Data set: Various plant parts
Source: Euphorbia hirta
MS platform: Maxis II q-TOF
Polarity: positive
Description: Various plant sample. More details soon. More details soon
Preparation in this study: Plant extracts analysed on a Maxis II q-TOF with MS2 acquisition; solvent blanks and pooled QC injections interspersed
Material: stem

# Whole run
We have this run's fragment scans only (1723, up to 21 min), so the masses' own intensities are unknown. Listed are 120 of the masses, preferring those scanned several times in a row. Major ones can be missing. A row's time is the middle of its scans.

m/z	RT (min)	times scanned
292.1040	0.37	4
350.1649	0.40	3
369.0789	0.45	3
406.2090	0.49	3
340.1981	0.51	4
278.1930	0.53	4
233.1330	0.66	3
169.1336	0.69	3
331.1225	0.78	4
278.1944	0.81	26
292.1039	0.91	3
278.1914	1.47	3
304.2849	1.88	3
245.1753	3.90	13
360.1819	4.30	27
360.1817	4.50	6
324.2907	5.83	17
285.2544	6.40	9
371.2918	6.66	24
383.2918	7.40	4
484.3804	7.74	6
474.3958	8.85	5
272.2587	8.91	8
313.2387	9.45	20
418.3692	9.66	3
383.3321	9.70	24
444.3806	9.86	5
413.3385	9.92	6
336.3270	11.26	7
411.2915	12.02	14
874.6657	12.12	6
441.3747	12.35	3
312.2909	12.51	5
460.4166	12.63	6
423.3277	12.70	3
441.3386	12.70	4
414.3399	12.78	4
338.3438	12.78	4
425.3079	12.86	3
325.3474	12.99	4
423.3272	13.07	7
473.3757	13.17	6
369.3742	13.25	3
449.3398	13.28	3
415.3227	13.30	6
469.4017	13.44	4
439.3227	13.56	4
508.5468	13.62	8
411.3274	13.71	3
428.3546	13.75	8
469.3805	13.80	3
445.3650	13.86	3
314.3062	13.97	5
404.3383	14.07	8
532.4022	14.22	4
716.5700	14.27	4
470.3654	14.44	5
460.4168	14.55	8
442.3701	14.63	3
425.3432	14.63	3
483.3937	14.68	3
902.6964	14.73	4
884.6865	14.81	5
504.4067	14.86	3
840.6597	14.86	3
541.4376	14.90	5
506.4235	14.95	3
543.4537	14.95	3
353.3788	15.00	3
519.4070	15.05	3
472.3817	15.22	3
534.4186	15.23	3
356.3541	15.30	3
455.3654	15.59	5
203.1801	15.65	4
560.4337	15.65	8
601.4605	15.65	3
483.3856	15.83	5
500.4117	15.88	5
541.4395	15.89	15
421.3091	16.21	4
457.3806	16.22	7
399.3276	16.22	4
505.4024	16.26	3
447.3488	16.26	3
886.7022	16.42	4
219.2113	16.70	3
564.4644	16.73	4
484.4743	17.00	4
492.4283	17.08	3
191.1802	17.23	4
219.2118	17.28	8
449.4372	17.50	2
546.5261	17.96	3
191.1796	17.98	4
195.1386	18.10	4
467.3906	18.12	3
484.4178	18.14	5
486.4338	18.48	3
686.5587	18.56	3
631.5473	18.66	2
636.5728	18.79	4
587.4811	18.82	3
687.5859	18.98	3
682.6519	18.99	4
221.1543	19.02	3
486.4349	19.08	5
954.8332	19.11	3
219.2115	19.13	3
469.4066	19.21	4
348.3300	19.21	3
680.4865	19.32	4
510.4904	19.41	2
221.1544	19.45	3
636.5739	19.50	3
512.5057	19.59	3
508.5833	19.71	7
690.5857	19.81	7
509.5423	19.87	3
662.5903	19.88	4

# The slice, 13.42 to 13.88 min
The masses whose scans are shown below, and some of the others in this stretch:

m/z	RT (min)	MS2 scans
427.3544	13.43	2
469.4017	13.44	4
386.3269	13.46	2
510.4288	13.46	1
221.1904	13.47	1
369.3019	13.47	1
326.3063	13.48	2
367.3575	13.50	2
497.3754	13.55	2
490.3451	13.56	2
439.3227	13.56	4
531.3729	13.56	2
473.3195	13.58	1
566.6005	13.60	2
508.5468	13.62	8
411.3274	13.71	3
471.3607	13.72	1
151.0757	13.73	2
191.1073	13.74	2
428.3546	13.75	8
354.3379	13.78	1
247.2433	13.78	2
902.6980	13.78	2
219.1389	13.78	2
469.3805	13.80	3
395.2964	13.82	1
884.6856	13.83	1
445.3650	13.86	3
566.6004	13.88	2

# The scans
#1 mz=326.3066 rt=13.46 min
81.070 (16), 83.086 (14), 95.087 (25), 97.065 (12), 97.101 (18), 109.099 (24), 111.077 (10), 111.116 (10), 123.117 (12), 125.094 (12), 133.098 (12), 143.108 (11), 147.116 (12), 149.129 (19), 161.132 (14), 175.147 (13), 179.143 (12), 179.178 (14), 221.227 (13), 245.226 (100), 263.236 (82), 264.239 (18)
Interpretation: Assigned product ions: 263.236 C18H31O+, 245.226 C18H29+, 179.178 C13H23+, 161.132 C12H17+, 97.101 C7H13+, 81.070 C6H9+. Ion C20H40NO2+, likely [M+NH4]+ of C20H36O2; structure open. Class: Fatty Acyls.

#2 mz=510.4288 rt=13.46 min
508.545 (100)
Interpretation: Tentative composition C29H56N3O4+. This ion alone may not settle the call. Some main peaks are unassigned, so the spectrum may be mixed.

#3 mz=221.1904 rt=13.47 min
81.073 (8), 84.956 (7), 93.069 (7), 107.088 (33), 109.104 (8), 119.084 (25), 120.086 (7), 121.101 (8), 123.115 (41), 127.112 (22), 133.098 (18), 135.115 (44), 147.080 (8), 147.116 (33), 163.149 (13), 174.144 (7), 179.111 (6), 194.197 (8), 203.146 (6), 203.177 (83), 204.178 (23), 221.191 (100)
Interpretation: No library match. No confident formula. Low-mass fragments fit 147.116 C11H15+, 127.112 C8H15O+, 119.084 C9H11+, 93.069 C7H9+.

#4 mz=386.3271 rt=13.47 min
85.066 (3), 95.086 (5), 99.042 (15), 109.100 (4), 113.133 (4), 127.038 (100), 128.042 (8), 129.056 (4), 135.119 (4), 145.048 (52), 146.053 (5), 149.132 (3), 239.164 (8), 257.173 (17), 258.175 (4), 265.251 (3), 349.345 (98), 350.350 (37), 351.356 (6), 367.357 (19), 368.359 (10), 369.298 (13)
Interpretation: Tentative composition C22H44NO4+. This ion alone may not settle the call.

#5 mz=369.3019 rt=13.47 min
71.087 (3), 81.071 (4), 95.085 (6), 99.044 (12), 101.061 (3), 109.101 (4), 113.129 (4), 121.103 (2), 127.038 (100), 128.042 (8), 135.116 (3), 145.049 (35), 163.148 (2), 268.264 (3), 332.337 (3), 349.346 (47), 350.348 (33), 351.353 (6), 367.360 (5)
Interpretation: Peaks explained: 145.049 C6H9O4+, 127.038 C6H7O3+. Tentative composition C22H41O4+. Class: Fatty Acyls.

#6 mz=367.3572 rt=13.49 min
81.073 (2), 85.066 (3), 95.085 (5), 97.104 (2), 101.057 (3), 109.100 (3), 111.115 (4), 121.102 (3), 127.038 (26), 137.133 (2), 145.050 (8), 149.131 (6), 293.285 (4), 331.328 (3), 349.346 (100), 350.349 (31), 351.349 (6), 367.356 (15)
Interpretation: Assigned product ions: 349.346 C24H45O+, 95.085 C7H11+. Ion C24H47O2+, likely [M+H]+ of C24H46O2; structure open.

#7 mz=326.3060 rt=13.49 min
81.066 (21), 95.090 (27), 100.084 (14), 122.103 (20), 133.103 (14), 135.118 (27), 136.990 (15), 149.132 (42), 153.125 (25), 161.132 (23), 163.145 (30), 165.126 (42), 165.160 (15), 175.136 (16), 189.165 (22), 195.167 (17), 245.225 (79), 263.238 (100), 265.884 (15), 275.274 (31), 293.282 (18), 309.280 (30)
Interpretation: Assigned product ions: 245.225 C18H29+, 165.126 C11H17O+, 161.132 C12H17+. Composition C20H40NO2+; not identified further.

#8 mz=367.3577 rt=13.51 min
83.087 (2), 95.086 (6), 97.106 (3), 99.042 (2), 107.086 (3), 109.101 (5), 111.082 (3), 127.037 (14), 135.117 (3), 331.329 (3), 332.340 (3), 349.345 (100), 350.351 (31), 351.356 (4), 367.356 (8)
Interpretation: Fragment formulas: 349.345 C24H45O+, 109.101 C8H13+. Ion C24H47O2+, likely [M+H]+ of C24H46O2; structure open.

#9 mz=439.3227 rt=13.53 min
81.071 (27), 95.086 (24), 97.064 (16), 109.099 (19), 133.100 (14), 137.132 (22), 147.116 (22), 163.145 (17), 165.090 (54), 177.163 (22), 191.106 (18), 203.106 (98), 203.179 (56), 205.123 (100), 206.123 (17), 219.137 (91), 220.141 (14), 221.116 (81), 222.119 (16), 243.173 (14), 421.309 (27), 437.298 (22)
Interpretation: Assigned product ions: 221.116 C13H17O3+, 219.137 C14H19O2+, 205.123 C13H17O2+, 203.106 C13H15O2+. Composition C29H43O3+; not identified further. Class: Prenol lipids.

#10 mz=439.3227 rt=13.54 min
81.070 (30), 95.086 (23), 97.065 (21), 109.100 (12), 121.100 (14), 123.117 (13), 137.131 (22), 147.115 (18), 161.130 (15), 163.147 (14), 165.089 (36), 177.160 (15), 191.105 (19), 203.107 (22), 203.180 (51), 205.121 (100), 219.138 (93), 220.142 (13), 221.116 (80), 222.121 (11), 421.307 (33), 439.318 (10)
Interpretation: Composition C29H43O3+; not identified further. Class: Prenol lipids.

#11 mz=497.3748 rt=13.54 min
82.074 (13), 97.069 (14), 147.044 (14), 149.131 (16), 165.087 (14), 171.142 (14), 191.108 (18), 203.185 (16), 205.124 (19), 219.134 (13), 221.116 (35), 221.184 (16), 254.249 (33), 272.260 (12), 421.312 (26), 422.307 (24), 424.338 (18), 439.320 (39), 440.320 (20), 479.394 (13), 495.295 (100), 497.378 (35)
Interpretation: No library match. No confident formula.

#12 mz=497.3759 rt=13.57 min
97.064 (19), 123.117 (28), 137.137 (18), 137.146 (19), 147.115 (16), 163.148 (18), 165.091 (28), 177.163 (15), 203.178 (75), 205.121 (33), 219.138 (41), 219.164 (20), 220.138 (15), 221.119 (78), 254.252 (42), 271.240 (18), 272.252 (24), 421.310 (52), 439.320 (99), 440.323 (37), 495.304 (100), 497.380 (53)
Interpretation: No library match. No confident formula. Low-mass fragments fit 165.091 C10H13O2+, 163.148 C12H19+.

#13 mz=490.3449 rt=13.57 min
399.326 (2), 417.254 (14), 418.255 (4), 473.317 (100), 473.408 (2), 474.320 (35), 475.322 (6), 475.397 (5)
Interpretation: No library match. Candidate ion formulas, none certain: C31H44N3O2+ 0.72. Neutral losses: NH3 to 473.317.

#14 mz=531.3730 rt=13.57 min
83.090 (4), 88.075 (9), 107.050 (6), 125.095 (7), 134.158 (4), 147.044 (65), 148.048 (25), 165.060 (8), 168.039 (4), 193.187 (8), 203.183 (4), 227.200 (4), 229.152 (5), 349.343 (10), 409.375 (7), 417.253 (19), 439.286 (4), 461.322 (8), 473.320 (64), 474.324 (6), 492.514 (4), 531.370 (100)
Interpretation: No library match. No confident formula. Low-mass fragments fit 168.039 C6H6N3O3+, 88.075 C4H10NO+.

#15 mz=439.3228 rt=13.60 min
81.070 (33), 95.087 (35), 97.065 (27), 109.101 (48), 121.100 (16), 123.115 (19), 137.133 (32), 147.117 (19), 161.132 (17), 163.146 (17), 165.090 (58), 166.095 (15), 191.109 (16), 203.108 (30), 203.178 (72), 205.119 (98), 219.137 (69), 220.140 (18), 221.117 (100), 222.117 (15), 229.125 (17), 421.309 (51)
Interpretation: Fragments: 221.117 C13H17O3+, 219.137 C14H19O2+, 203.178 C15H23+. Composition C29H43O3+; not identified further. Class: Prenol lipids.

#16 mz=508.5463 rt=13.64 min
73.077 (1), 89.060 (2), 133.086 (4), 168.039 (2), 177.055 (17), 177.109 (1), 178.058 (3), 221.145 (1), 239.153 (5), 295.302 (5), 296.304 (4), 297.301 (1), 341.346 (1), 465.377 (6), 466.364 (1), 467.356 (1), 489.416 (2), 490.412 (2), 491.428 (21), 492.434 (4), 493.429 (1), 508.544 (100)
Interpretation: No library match. No confident formula. Low-mass fragments fit 168.039 C6H6N3O3+, 133.086 C6H13O3+, 89.060 C4H9O2+. Commonly read as 133.086 (polyethylene glycol unit), though other structures fit.

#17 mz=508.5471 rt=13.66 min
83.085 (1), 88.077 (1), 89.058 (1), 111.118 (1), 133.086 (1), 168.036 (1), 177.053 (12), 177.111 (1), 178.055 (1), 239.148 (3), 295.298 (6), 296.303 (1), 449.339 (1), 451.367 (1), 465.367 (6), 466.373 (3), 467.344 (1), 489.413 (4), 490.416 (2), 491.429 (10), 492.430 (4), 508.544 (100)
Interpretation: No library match. No confident formula. Low-mass fragments fit 133.086 C6H13O3+, 83.085 C6H11+.

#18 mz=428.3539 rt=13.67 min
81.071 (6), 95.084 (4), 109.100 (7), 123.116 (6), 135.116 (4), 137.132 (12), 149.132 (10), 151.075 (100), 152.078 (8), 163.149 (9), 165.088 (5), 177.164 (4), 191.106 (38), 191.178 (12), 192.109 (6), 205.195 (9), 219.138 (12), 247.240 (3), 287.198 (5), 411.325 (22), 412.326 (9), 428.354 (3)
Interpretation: Assigned product ions: 191.106 C12H15O2+, 151.075 C9H11O2+. [M+NH4]+ of C28H42O2; probably gamma-Tocotrienol, CC(C)=CCCC(C)=CCCC(C)=CCCC1(C)CCc2cc(O)c(C)c(C)c2O1 or a near isomer. Class: Prenol lipids.
Candidates for C28H42O2 [M+NH4]+, with the chance of each:
- gamma-Tocotrienol, CC(C)=CCCC(C)=CCCC(C)=CCCC1(C)CCc2cc(O)c(C)c(C)c2O1: 0.18
- beta-Tocotrienol, CC(C)=CCCC(C)=CCCC(C)=CCCC1(C)CCc2c(C)c(O)cc(C)c2O1: 0.18
- CC(C)=CCCC(C)=CCCC(C)=CCCC1(C)CCc2c(cc(C)c(O)c2C)O1: 0.04
- COc1ccc2c(c1C)CCC(C)(CCC=C(C)CCC=C(C)CCC=C(C)C)O2: 0.03
- something else: 0.57

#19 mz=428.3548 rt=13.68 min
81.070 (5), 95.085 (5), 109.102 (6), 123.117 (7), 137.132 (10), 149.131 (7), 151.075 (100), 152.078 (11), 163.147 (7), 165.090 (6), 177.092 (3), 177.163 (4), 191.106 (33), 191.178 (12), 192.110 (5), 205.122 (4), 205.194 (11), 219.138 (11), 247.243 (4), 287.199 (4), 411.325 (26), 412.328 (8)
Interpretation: Fragment formulas: 411.325 C28H43O2+, 191.178 C14H23+, 191.106 C12H15O2+, 151.075 C9H11O2+. [M+NH4]+ of C28H42O2; probably gamma-Tocotrienol, CC(C)=CCCC(C)=CCCC(C)=CCCC1(C)CCc2cc(O)c(C)c(C)c2O1 or a near isomer. Class: Prenol lipids.
Candidates for C28H42O2 [M+NH4]+, with the chance of each:
- gamma-Tocotrienol, CC(C)=CCCC(C)=CCCC(C)=CCCC1(C)CCc2cc(O)c(C)c(C)c2O1: 0.18
- beta-Tocotrienol, CC(C)=CCCC(C)=CCCC(C)=CCCC1(C)CCc2c(C)c(O)cc(C)c2O1: 0.18
- CC(C)=CCCC(C)=CCCC(C)=CCCC1(C)CCc2c(cc(C)c(O)c2C)O1: 0.04
- COc1ccc2c(c1C)CCC(C)(CCC=C(C)CCC=C(C)CCC=C(C)C)O2: 0.03
- something else: 0.57

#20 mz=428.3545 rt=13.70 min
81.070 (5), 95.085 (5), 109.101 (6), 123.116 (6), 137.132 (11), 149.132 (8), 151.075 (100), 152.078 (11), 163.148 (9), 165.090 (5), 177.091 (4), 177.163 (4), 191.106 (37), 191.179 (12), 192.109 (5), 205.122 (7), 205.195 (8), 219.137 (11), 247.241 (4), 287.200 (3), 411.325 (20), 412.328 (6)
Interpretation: Fragment formulas: 411.325 C28H43O2+, 219.137 C14H19O2+, 191.179 C14H23+, 191.106 C12H15O2+, 151.075 C9H11O2+, 137.132 C10H17+. [M+NH4]+ of C28H42O2; probably gamma-Tocotrienol, CC(C)=CCCC(C)=CCCC(C)=CCCC1(C)CCc2cc(O)c(C)c(C)c2O1 or a near isomer. Class: Prenol lipids.
Candidates for C28H42O2 [M+NH4]+, with the chance of each:
- gamma-Tocotrienol, CC(C)=CCCC(C)=CCCC(C)=CCCC1(C)CCc2cc(O)c(C)c(C)c2O1: 0.18
- beta-Tocotrienol, CC(C)=CCCC(C)=CCCC(C)=CCCC1(C)CCc2c(C)c(O)cc(C)c2O1: 0.18
- CC(C)=CCCC(C)=CCCC(C)=CCCC1(C)CCc2c(cc(C)c(O)c2C)O1: 0.04
- COc1ccc2c(c1C)CCC(C)(CCC=C(C)CCC=C(C)CCC=C(C)C)O2: 0.03
- something else: 0.57

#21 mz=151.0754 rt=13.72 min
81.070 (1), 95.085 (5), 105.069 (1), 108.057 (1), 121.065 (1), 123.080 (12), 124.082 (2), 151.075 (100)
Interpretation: Ion C9H11O2+, likely [M+H]+ of C9H10O2; structure open.
Candidates for C9H10O2 [M+H]+, with the chance of each:
- 2-Ethyl-4-(2-furanyl)-2-propenal, CCC(C=O)=Cc1ccco1: 0.12
- 2-methyl-3-(3-methylfuran-2-yl)prop-2-enal, CC(C=O)=Cc1occc1C: 0.06
- something else: 0.82

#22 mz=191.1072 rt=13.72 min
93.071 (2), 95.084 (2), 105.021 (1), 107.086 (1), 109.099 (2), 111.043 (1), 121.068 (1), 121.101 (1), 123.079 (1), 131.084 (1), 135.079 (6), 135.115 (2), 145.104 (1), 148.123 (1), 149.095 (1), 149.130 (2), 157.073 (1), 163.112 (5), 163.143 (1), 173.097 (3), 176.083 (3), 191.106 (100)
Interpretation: Composition C12H15O2+; not identified further. A better scan would help confirm this.

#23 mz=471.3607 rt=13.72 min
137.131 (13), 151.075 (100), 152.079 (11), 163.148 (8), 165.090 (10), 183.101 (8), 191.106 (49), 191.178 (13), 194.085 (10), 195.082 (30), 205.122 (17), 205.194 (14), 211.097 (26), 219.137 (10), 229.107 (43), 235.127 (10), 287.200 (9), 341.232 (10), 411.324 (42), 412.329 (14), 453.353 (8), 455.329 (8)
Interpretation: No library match. No confident formula. Low-mass fragments fit 163.148 C12H19+.

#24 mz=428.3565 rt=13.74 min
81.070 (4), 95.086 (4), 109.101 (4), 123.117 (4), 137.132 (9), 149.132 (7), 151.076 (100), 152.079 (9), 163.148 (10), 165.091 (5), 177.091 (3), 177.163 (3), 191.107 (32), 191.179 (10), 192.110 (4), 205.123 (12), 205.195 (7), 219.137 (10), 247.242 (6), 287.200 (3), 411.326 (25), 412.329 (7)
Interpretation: Composition C28H46NO2+; not identified further.

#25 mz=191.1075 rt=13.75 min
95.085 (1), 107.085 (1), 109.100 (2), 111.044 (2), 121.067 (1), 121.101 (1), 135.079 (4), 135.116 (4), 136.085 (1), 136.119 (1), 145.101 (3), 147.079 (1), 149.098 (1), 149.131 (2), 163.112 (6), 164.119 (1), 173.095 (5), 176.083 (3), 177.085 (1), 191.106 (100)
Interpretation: Assigned ions: 173.095 C12H13O+, 163.112 C11H15O+, 145.101 C11H13+, 109.100 C8H13+. Ion C12H15O2+, likely [M+H]+ of C12H14O2; structure open.

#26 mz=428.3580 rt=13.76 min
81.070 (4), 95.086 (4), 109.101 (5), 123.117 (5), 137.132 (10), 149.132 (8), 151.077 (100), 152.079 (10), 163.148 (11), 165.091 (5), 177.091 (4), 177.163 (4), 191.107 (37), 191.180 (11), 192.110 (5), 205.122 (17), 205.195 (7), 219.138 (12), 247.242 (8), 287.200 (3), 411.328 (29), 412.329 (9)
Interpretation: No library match. No confident formula. Neutral losses: NH3 to 411.328. Low-mass fragments fit 163.148 C12H19+, 137.132 C10H17+.

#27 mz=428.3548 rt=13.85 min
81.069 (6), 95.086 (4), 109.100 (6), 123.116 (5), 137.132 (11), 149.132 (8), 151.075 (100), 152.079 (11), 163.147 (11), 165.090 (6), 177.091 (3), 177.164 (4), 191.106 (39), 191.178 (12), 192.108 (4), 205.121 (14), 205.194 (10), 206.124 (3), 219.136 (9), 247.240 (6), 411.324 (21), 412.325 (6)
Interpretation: Peaks explained: 411.324 C28H43O2+, 191.106 C12H15O2+, 151.075 C9H11O2+. [M+NH4]+ of C28H42O2; probably gamma-Tocotrienol, CC(C)=CCCC(C)=CCCC(C)=CCCC1(C)CCc2cc(O)c(C)c(C)c2O1 or a near isomer.
Candidates for C28H42O2 [M+NH4]+, with the chance of each:
- gamma-Tocotrienol, CC(C)=CCCC(C)=CCCC(C)=CCCC1(C)CCc2cc(O)c(C)c(C)c2O1: 0.18
- beta-Tocotrienol, CC(C)=CCCC(C)=CCCC(C)=CCCC1(C)CCc2c(C)c(O)cc(C)c2O1: 0.18
- CC(C)=CCCC(C)=CCCC(C)=CCCC1(C)CCc2c(cc(C)c(O)c2C)O1: 0.04
- COc1ccc2c(c1C)CCC(C)(CCC=C(C)CCC=C(C)CCC=C(C)C)O2: 0.03
- something else: 0.57

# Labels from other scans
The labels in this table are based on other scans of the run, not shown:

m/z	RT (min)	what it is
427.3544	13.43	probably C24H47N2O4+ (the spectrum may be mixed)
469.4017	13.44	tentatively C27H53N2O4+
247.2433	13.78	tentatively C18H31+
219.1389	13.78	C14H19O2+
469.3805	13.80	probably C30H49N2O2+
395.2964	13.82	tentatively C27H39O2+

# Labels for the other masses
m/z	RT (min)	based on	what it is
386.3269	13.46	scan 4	tentatively C22H44NO4+
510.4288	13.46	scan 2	tentatively C29H56N3O4+ (the spectrum may be mixed)
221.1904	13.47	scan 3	unlabelled
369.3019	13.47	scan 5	tentatively C22H41O4+
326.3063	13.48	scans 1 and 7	probably C20H36O2 [M+NH4]+
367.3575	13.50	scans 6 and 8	probably C24H46O2 [M+H]+
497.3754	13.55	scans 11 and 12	unlabelled
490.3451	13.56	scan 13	unlabelled
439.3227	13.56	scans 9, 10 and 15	C29H43O3+
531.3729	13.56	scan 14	unlabelled
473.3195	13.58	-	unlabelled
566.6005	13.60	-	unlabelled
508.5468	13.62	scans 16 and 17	unlabelled
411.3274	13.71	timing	probably [M+H]+ of the molecule that gives 428.3546 (likely gamma-Tocotrienol or an isomer)
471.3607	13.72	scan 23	unlabelled
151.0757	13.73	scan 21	probably C9H10O2 [M+H]+
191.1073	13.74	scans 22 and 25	probably C12H14O2 [M+H]+
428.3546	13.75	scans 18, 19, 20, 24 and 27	likely gamma-Tocotrienol or an isomer, C28H42O2 [M+NH4]+
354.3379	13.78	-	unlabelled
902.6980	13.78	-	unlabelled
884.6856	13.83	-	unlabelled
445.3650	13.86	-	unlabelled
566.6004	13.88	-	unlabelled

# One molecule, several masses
- At 13.75 min, 2 masses probably come from one molecule, likely gamma-Tocotrienol or an isomer (C28H42O2): 428.3546 [M+NH4]+ and 411.3274 [M+H]+.